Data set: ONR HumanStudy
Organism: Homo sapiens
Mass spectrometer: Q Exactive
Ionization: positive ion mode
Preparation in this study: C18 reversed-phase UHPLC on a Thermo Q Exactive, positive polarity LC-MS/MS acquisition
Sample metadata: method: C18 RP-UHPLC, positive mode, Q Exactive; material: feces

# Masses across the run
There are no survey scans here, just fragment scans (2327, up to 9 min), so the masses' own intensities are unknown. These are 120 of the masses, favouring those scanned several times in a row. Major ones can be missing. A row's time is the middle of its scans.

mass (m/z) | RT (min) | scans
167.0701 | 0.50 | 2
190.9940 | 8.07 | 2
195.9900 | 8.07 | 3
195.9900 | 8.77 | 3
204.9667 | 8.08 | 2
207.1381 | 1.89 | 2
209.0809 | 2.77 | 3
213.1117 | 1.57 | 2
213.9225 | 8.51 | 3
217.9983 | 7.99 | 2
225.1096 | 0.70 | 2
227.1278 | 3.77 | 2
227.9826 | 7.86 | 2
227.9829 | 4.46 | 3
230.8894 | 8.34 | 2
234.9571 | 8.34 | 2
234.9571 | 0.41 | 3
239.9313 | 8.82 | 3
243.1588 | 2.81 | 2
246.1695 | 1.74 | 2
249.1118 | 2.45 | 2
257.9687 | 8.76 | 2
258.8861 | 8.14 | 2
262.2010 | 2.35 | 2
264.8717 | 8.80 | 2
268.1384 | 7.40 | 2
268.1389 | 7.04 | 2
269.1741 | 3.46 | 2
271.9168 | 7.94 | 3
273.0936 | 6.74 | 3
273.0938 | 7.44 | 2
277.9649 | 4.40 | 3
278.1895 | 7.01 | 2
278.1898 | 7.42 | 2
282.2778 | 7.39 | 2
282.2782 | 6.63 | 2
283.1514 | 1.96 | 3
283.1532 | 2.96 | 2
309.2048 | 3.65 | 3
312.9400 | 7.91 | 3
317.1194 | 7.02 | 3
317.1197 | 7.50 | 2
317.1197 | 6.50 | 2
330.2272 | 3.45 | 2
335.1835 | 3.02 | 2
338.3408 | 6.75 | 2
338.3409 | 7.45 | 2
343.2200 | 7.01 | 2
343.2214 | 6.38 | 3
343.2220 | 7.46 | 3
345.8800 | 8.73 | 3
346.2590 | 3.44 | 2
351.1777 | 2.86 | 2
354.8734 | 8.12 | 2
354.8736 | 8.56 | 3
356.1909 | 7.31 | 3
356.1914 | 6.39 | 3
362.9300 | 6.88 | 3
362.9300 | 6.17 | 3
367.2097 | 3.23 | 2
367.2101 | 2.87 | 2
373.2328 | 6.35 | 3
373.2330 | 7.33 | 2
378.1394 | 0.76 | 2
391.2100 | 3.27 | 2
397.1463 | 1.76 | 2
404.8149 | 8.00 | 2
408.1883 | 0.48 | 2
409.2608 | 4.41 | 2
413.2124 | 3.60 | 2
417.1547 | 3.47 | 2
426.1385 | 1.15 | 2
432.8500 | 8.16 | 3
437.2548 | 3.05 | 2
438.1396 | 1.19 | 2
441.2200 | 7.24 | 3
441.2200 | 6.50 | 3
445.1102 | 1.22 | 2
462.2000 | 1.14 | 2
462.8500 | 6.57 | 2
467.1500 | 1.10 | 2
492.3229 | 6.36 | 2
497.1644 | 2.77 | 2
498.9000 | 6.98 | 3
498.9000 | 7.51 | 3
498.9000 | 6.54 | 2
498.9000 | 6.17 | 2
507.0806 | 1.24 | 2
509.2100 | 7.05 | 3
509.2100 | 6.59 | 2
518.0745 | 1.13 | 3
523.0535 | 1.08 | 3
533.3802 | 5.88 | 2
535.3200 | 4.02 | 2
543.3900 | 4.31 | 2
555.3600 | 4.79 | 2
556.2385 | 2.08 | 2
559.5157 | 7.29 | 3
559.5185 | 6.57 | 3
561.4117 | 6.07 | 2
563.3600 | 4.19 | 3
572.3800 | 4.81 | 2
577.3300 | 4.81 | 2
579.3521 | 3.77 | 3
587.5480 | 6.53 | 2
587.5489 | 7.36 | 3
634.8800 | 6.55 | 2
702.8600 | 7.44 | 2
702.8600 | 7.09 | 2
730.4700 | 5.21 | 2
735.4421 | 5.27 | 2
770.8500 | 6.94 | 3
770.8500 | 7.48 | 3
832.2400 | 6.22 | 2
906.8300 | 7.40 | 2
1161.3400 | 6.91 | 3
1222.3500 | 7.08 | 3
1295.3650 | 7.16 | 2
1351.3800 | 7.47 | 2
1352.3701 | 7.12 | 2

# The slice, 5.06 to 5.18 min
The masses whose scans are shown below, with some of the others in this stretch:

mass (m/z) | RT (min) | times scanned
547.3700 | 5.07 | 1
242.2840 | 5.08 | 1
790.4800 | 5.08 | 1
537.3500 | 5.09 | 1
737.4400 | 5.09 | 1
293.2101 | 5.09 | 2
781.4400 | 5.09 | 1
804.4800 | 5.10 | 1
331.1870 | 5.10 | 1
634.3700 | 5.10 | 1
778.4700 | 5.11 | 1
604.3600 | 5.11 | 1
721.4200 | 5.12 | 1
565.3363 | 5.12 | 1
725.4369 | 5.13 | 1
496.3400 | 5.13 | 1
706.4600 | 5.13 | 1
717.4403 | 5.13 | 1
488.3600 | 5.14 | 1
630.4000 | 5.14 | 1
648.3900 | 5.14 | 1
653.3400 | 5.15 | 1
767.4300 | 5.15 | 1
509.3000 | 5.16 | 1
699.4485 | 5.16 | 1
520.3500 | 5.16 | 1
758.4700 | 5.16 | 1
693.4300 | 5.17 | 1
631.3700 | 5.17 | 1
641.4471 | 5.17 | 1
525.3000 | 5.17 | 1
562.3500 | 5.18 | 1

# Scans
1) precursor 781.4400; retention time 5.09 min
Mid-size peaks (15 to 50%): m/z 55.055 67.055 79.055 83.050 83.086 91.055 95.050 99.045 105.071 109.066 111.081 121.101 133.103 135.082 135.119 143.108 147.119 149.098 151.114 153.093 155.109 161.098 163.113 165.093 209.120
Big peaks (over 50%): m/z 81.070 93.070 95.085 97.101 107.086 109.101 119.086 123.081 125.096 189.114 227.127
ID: Best ion formula, uncertain: C39H66NaO14+. Another ion of the same compound would help confirm this.
Fragment ions: 121.101 C9H13+; 119.086 C9H11+; 111.081 C7H11O+; 109.101 C8H13+; 109.066 C7H9O+; 107.086 C8H11+; 105.071 C8H9+; 99.045 C5H7O2+; 97.101 C7H13+; 95.085 C7H11+; 95.050 C6H7O+; 93.070 C7H9+; 91.055 C7H7+; 83.086 C6H11+; 83.050 C5H7O+; 81.070 C6H9+; 79.055 C6H7+; 67.055 C5H7+; 55.055 C4H7+

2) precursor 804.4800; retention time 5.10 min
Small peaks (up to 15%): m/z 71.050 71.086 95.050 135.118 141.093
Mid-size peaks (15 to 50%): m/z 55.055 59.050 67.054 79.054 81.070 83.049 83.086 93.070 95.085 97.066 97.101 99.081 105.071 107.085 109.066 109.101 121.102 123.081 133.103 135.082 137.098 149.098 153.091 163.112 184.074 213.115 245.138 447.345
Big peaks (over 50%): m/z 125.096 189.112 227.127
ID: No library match. No confident formula. Small ions: 121.102 C9H13+, 109.101 C8H13+, 109.066 C7H9O+, 107.085 C8H11+, 97.101 C7H13+, 95.085 C7H11+, 95.050 C6H7O+, 93.070 C7H9+, 83.086 C6H11+, 81.070 C6H9+, 79.054 C6H7+, 71.086 C5H11+, 67.054 C5H7+, 59.050 C3H7O+, 55.055 C4H7+.

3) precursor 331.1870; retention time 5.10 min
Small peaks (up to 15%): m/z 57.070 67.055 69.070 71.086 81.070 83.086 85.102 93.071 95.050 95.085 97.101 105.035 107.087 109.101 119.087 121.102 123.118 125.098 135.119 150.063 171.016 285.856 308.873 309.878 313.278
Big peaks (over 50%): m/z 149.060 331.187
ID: Best ion formula, uncertain: C18H28NaO4+. This scan alone may not settle the call.
Ranked candidates for C18H28O4 [M+Na]+: 2-(2-heptoxyethoxy)ethyl benzoate, CCCCCCCOCCOCCOC(=O)c1ccccc1 (0.31); something else (0.69)
Fragment ions: 331.187 C18H28NaO4+ (precursor); 149.060 C9H9O2+ loss of C9H19NaO2; 123.118 C9H15+; 121.102 C9H13+; 119.087 C9H11+; 109.101 C8H13+; 107.087 C8H11+; 105.035 C7H5O+; 97.101 C7H13+; 95.085 C7H11+; 83.086 C6H11+; 81.070 C6H9+; 71.086 C5H11+; 69.070 C5H9+; 67.055 C5H7+; 57.070 C4H9+

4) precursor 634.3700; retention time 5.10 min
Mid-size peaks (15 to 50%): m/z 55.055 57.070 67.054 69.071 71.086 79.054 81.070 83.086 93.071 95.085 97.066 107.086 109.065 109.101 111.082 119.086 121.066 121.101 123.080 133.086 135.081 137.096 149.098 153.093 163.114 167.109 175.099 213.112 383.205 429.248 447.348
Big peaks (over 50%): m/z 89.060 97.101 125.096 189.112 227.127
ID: Best ion formula, uncertain: C29H58NNaO10P+. Another ion of the same compound would help confirm this.
Fragment ions: 383.205 C18H32NaO7+; 213.112 C11H17O4+; 189.112 C9H17O4+; 137.096 C9H13O+; 135.081 C9H11O+; 133.086 C6H13O3+; 121.101 C9H13+; 119.086 C9H11+; 111.082 C7H11O+; 109.101 C8H13+; 109.065 C7H9O+; 107.086 C8H11+; 97.101 C7H13+; 97.066 C6H9O+; 95.085 C7H11+; 93.071 C7H9+; 89.060 C4H9O2+; 83.086 C6H11+; 81.070 C6H9+; 79.054 C6H7+; 71.086 C5H11+; 69.071 C5H9+; 67.054 C5H7+; 57.070 C4H9+; 55.055 C4H7+

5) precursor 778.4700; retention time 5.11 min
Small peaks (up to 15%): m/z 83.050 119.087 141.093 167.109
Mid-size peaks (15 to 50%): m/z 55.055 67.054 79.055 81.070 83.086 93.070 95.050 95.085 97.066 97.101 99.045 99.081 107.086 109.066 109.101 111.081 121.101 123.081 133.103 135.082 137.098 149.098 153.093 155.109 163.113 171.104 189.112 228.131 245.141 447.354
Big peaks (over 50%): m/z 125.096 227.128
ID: Best ion formula, uncertain: C42H68NO12+. Another ion of the same compound would help confirm this.
Fragment ions: 227.128 C12H19O4+; 189.112 C9H17O4+; 135.082 C9H11O+; 121.101 C9H13+; 119.087 C9H11+; 111.081 C7H11O+; 109.101 C8H13+; 109.066 C7H9O+; 107.086 C8H11+; 99.081 C6H11O+; 99.045 C5H7O2+; 97.101 C7H13+; 97.066 C6H9O+; 95.085 C7H11+; 95.050 C6H7O+; 93.070 C7H9+; 83.086 C6H11+; 83.050 C5H7O+; 81.070 C6H9+; 79.055 C6H7+; 67.054 C5H7+; 55.055 C4H7+

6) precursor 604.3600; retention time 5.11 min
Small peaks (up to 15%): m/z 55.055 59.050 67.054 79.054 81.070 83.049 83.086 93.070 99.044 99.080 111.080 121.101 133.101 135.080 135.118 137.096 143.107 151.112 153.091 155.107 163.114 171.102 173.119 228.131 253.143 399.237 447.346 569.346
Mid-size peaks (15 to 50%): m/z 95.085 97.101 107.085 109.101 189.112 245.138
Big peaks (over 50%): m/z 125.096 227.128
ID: Best ion formula, uncertain: C28H56NNaO9P+. Another ion of the same compound would help confirm this.
Fragment ions: 447.346 C26H48NaO4+ loss of C2H8NO5P; 227.128 C12H19O4+; 189.112 C9H17O4+; 171.102 C9H15O3+; 155.107 C9H15O2+; 153.091 C9H13O2+; 151.112 C10H15O+; 143.107 C8H15O2+; 137.096 C9H13O+; 135.080 C9H11O+; 133.101 C10H13+; 121.101 C9H13+; 111.080 C7H11O+; 109.101 C8H13+; 107.085 C8H11+; 99.080 C6H11O+; 99.044 C5H7O2+; 97.101 C7H13+; 95.085 C7H11+; 93.070 C7H9+; 83.086 C6H11+; 83.049 C5H7O+; 81.070 C6H9+; 79.054 C6H7+; 67.054 C5H7+; 59.050 C3H7O+; 55.055 C4H7+

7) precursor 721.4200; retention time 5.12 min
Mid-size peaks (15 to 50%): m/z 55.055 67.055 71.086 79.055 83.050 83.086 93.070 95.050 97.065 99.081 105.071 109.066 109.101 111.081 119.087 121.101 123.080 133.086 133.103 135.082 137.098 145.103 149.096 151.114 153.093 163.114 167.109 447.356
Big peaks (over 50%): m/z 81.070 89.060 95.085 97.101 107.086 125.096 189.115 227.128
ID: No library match. No confident formula. Small ions: 121.101 C9H13+, 111.081 C7H11O+, 109.101 C8H13+, 109.066 C7H9O+, 107.086 C8H11+, 97.101 C7H13+, 95.085 C7H11+, 93.070 C7H9+, 89.060 C4H9O2+, 83.086 C6H11+, 81.070 C6H9+, 79.055 C6H7+, 71.086 C5H11+, 67.055 C5H7+, 55.055 C4H7+.

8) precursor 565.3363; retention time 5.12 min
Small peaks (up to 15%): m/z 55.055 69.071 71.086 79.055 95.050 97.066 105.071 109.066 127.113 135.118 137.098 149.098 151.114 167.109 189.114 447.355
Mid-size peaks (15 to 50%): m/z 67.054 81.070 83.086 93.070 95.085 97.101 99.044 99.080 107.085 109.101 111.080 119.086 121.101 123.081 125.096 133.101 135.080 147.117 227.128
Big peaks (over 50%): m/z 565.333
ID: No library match. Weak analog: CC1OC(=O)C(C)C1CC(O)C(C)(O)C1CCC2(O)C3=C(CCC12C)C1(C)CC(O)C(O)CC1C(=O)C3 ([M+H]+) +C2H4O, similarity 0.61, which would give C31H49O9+. Candidate ion formulas, none certain: C31H49O9+ 0.16. Small ions: 147.117 C11H15+, 133.101 C10H13+, 127.113 C8H15O+, 121.101 C9H13+, 119.086 C9H11+, 109.101 C8H13+, 109.066 C7H9O+, 107.085 C8H11+, 105.071 C8H9+, 97.101 C7H13+, 93.070 C7H9+, 83.086 C6H11+, 81.070 C6H9+, 79.055 C6H7+, 71.086 C5H11+, 69.071 C5H9+, 67.054 C5H7+, 55.055 C4H7+.

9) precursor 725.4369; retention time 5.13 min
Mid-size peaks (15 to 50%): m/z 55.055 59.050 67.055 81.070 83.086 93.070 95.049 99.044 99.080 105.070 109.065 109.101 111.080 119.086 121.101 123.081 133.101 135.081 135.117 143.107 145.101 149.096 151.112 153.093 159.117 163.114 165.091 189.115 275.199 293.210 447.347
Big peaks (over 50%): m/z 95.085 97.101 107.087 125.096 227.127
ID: Best ion formula, uncertain: C34H70KO13+. Another ion of the same compound would help confirm this.
Fragment ions: 293.210 C18H29O3+; 275.199 C18H27O2+; 227.127 C12H19O4+; 165.091 C10H13O2+; 159.117 C12H15+; 151.112 C10H15O+; 149.096 C10H13O+; 145.101 C11H13+; 143.107 C8H15O2+; 135.117 C10H15+; 135.081 C9H11O+; 133.101 C10H13+; 121.101 C9H13+; 119.086 C9H11+; 111.080 C7H11O+; 109.101 C8H13+; 109.065 C7H9O+; 107.087 C8H11+; 105.070 C8H9+; 99.080 C6H11O+; 99.044 C5H7O2+; 97.101 C7H13+; 95.085 C7H11+; 95.049 C6H7O+; 93.070 C7H9+; 83.086 C6H11+; 81.070 C6H9+; 67.055 C5H7+; 59.050 C3H7O+; 55.055 C4H7+

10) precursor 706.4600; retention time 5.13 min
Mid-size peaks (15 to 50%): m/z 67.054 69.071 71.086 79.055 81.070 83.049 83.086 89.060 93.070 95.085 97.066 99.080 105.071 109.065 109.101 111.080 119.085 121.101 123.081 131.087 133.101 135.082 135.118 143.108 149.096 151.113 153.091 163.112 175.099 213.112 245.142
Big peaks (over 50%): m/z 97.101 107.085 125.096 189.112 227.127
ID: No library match. No confident formula. Small ions: 119.085 C9H11+, 109.101 C8H13+, 107.085 C8H11+, 97.101 C7H13+, 97.066 C6H9O+, 89.060 C4H9O2+, 83.086 C6H11+, 81.070 C6H9+, 79.055 C6H7+, 71.086 C5H11+, 69.071 C5H9+, 67.054 C5H7+.

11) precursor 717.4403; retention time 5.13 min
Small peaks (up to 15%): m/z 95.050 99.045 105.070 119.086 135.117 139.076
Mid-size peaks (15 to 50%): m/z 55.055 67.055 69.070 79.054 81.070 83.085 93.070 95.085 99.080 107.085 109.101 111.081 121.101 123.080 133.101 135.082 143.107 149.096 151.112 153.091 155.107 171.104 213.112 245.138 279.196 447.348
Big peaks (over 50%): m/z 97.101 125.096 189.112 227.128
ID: Best ion formula, uncertain: C37H65O13+. Another ion of the same compound would help confirm this.
Fragment ions: 447.348 C28H47O4+; 279.196 C17H27O3+; 245.138 C12H21O5+; 227.128 C12H19O4+; 213.112 C11H17O4+; 189.112 C9H17O4+; 155.107 C9H15O2+; 153.091 C9H13O2+; 151.112 C10H15O+; 149.096 C10H13O+; 143.107 C8H15O2+; 139.076 C8H11O2+; 135.117 C10H15+; 133.101 C10H13+; 121.101 C9H13+; 119.086 C9H11+; 111.081 C7H11O+; 109.101 C8H13+; 107.085 C8H11+; 105.070 C8H9+; 99.080 C6H11O+; 99.045 C5H7O2+; 97.101 C7H13+; 95.085 C7H11+; 95.050 C6H7O+; 93.070 C7H9+; 83.085 C6H11+; 81.070 C6H9+; 79.054 C6H7+; 69.070 C5H9+; 67.055 C5H7+; 55.055 C4H7+

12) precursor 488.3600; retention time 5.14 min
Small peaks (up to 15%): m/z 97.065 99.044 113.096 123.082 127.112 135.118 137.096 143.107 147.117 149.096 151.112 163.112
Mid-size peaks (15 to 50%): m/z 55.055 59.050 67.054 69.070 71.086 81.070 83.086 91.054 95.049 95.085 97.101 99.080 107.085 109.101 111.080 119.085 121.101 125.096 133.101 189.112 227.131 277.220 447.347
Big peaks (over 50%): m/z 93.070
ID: Best ion formula, uncertain: C26H50NO7+. This scan alone may not settle the call.
Ranked candidates for C26H46O7 [M+NH4]+: CC(C)(C)CC(C)(C)c1ccc(OCCOCCOCCOCCOCCOCCO)cc1 (0.42); something else (0.58)
Fragment ions: 189.112 C9H17O4+; 163.112 C11H15O+; 151.112 C10H15O+; 149.096 C10H13O+; 147.117 C11H15+; 143.107 C8H15O2+; 137.096 C9H13O+; 133.101 C10H13+; 127.112 C8H15O+; 121.101 C9H13+; 119.085 C9H11+; 113.096 C7H13O+; 111.080 C7H11O+; 109.101 C8H13+; 107.085 C8H11+; 99.080 C6H11O+; 99.044 C5H7O2+; 97.101 C7H13+; 97.065 C6H9O+; 95.085 C7H11+; 95.049 C6H7O+; 93.070 C7H9+; 91.054 C7H7+; 83.086 C6H11+; 81.070 C6H9+; 71.086 C5H11+; 69.070 C5H9+; 67.054 C5H7+; 59.050 C3H7O+; 55.055 C4H7+

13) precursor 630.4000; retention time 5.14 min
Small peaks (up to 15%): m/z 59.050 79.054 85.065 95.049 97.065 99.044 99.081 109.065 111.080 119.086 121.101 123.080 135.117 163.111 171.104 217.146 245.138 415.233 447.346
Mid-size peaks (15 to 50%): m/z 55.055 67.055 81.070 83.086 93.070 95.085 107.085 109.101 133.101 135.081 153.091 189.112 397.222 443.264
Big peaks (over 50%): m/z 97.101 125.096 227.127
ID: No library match. Candidate ion formulas, none certain: C36H56NO8+ 0.13. Small ions: 135.117 C10H15+, 133.101 C10H13+, 121.101 C9H13+, 119.086 C9H11+, 109.101 C8H13+, 107.085 C8H11+, 97.101 C7H13+, 83.086 C6H11+, 81.070 C6H9+, 79.054 C6H7+, 67.055 C5H7+, 59.050 C3H7O+, 55.055 C4H7+.

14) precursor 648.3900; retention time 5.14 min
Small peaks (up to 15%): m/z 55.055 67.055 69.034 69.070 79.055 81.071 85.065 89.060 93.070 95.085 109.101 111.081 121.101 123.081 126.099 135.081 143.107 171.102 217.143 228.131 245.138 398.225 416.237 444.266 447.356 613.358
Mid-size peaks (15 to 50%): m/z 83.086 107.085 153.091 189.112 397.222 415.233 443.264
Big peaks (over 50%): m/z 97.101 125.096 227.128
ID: Likely formula C32H54O12 ([M+NH4]+, ion C32H58NO12+).
Fragment ions: 613.358 C32H53O11+ loss of H2O + NH3; 443.264 C23H39O8+; 415.233 C21H35O8+; 397.222 C21H33O7+; 245.138 C12H21O5+; 227.128 C12H19O4+; 217.143 C11H21O4+; 189.112 C9H17O4+; 171.102 C9H15O3+; 153.091 C9H13O2+; 143.107 C8H15O2+; 135.081 C9H11O+; 121.101 C9H13+; 111.081 C7H11O+; 109.101 C8H13+; 107.085 C8H11+; 97.101 C7H13+; 95.085 C7H11+; 93.070 C7H9+; 89.060 C4H9O2+; 85.065 C5H9O+; 83.086 C6H11+; 81.071 C6H9+; 79.055 C6H7+; 69.070 C5H9+; 69.034 C4H5O+; 67.055 C5H7+; 55.055 C4H7+

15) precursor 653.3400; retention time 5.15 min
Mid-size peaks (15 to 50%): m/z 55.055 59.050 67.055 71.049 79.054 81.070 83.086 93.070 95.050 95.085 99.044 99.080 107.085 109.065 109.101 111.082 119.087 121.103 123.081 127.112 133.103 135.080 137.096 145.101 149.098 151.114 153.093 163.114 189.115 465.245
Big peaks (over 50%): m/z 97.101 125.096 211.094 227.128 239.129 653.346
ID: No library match. No confident formula. Small ions: 145.101 C11H13+, 111.082 C7H11O+, 109.101 C8H13+, 107.085 C8H11+, 97.101 C7H13+, 93.070 C7H9+, 83.086 C6H11+, 81.070 C6H9+, 79.054 C6H7+, 67.055 C5H7+, 59.050 C3H7O+, 55.055 C4H7+.

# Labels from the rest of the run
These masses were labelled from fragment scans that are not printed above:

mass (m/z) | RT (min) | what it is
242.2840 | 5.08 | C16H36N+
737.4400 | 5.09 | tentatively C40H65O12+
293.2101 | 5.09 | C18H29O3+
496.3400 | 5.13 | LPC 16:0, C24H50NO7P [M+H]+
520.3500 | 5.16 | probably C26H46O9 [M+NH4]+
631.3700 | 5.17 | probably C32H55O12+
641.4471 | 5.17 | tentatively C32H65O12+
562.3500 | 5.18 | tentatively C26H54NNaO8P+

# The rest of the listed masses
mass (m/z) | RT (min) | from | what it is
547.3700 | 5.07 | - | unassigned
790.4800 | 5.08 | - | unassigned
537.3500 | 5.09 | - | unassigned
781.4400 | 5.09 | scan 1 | tentatively C39H66NaO14+
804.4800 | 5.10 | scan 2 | unassigned
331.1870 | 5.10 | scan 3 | tentatively C18H28NaO4+
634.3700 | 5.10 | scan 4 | tentatively C29H58NNaO10P+
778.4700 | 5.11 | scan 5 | tentatively C42H68NO12+
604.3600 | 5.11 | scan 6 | tentatively C28H56NNaO9P+
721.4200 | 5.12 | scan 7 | unassigned
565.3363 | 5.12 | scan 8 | unassigned
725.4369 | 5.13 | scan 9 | tentatively C34H70KO13+
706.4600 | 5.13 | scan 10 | unassigned
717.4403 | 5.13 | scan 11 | tentatively C37H65O13+
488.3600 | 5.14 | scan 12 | tentatively C26H50NO7+
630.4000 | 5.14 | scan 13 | unassigned
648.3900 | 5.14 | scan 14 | probably C32H54O12 [M+NH4]+
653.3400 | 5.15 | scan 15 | unassigned
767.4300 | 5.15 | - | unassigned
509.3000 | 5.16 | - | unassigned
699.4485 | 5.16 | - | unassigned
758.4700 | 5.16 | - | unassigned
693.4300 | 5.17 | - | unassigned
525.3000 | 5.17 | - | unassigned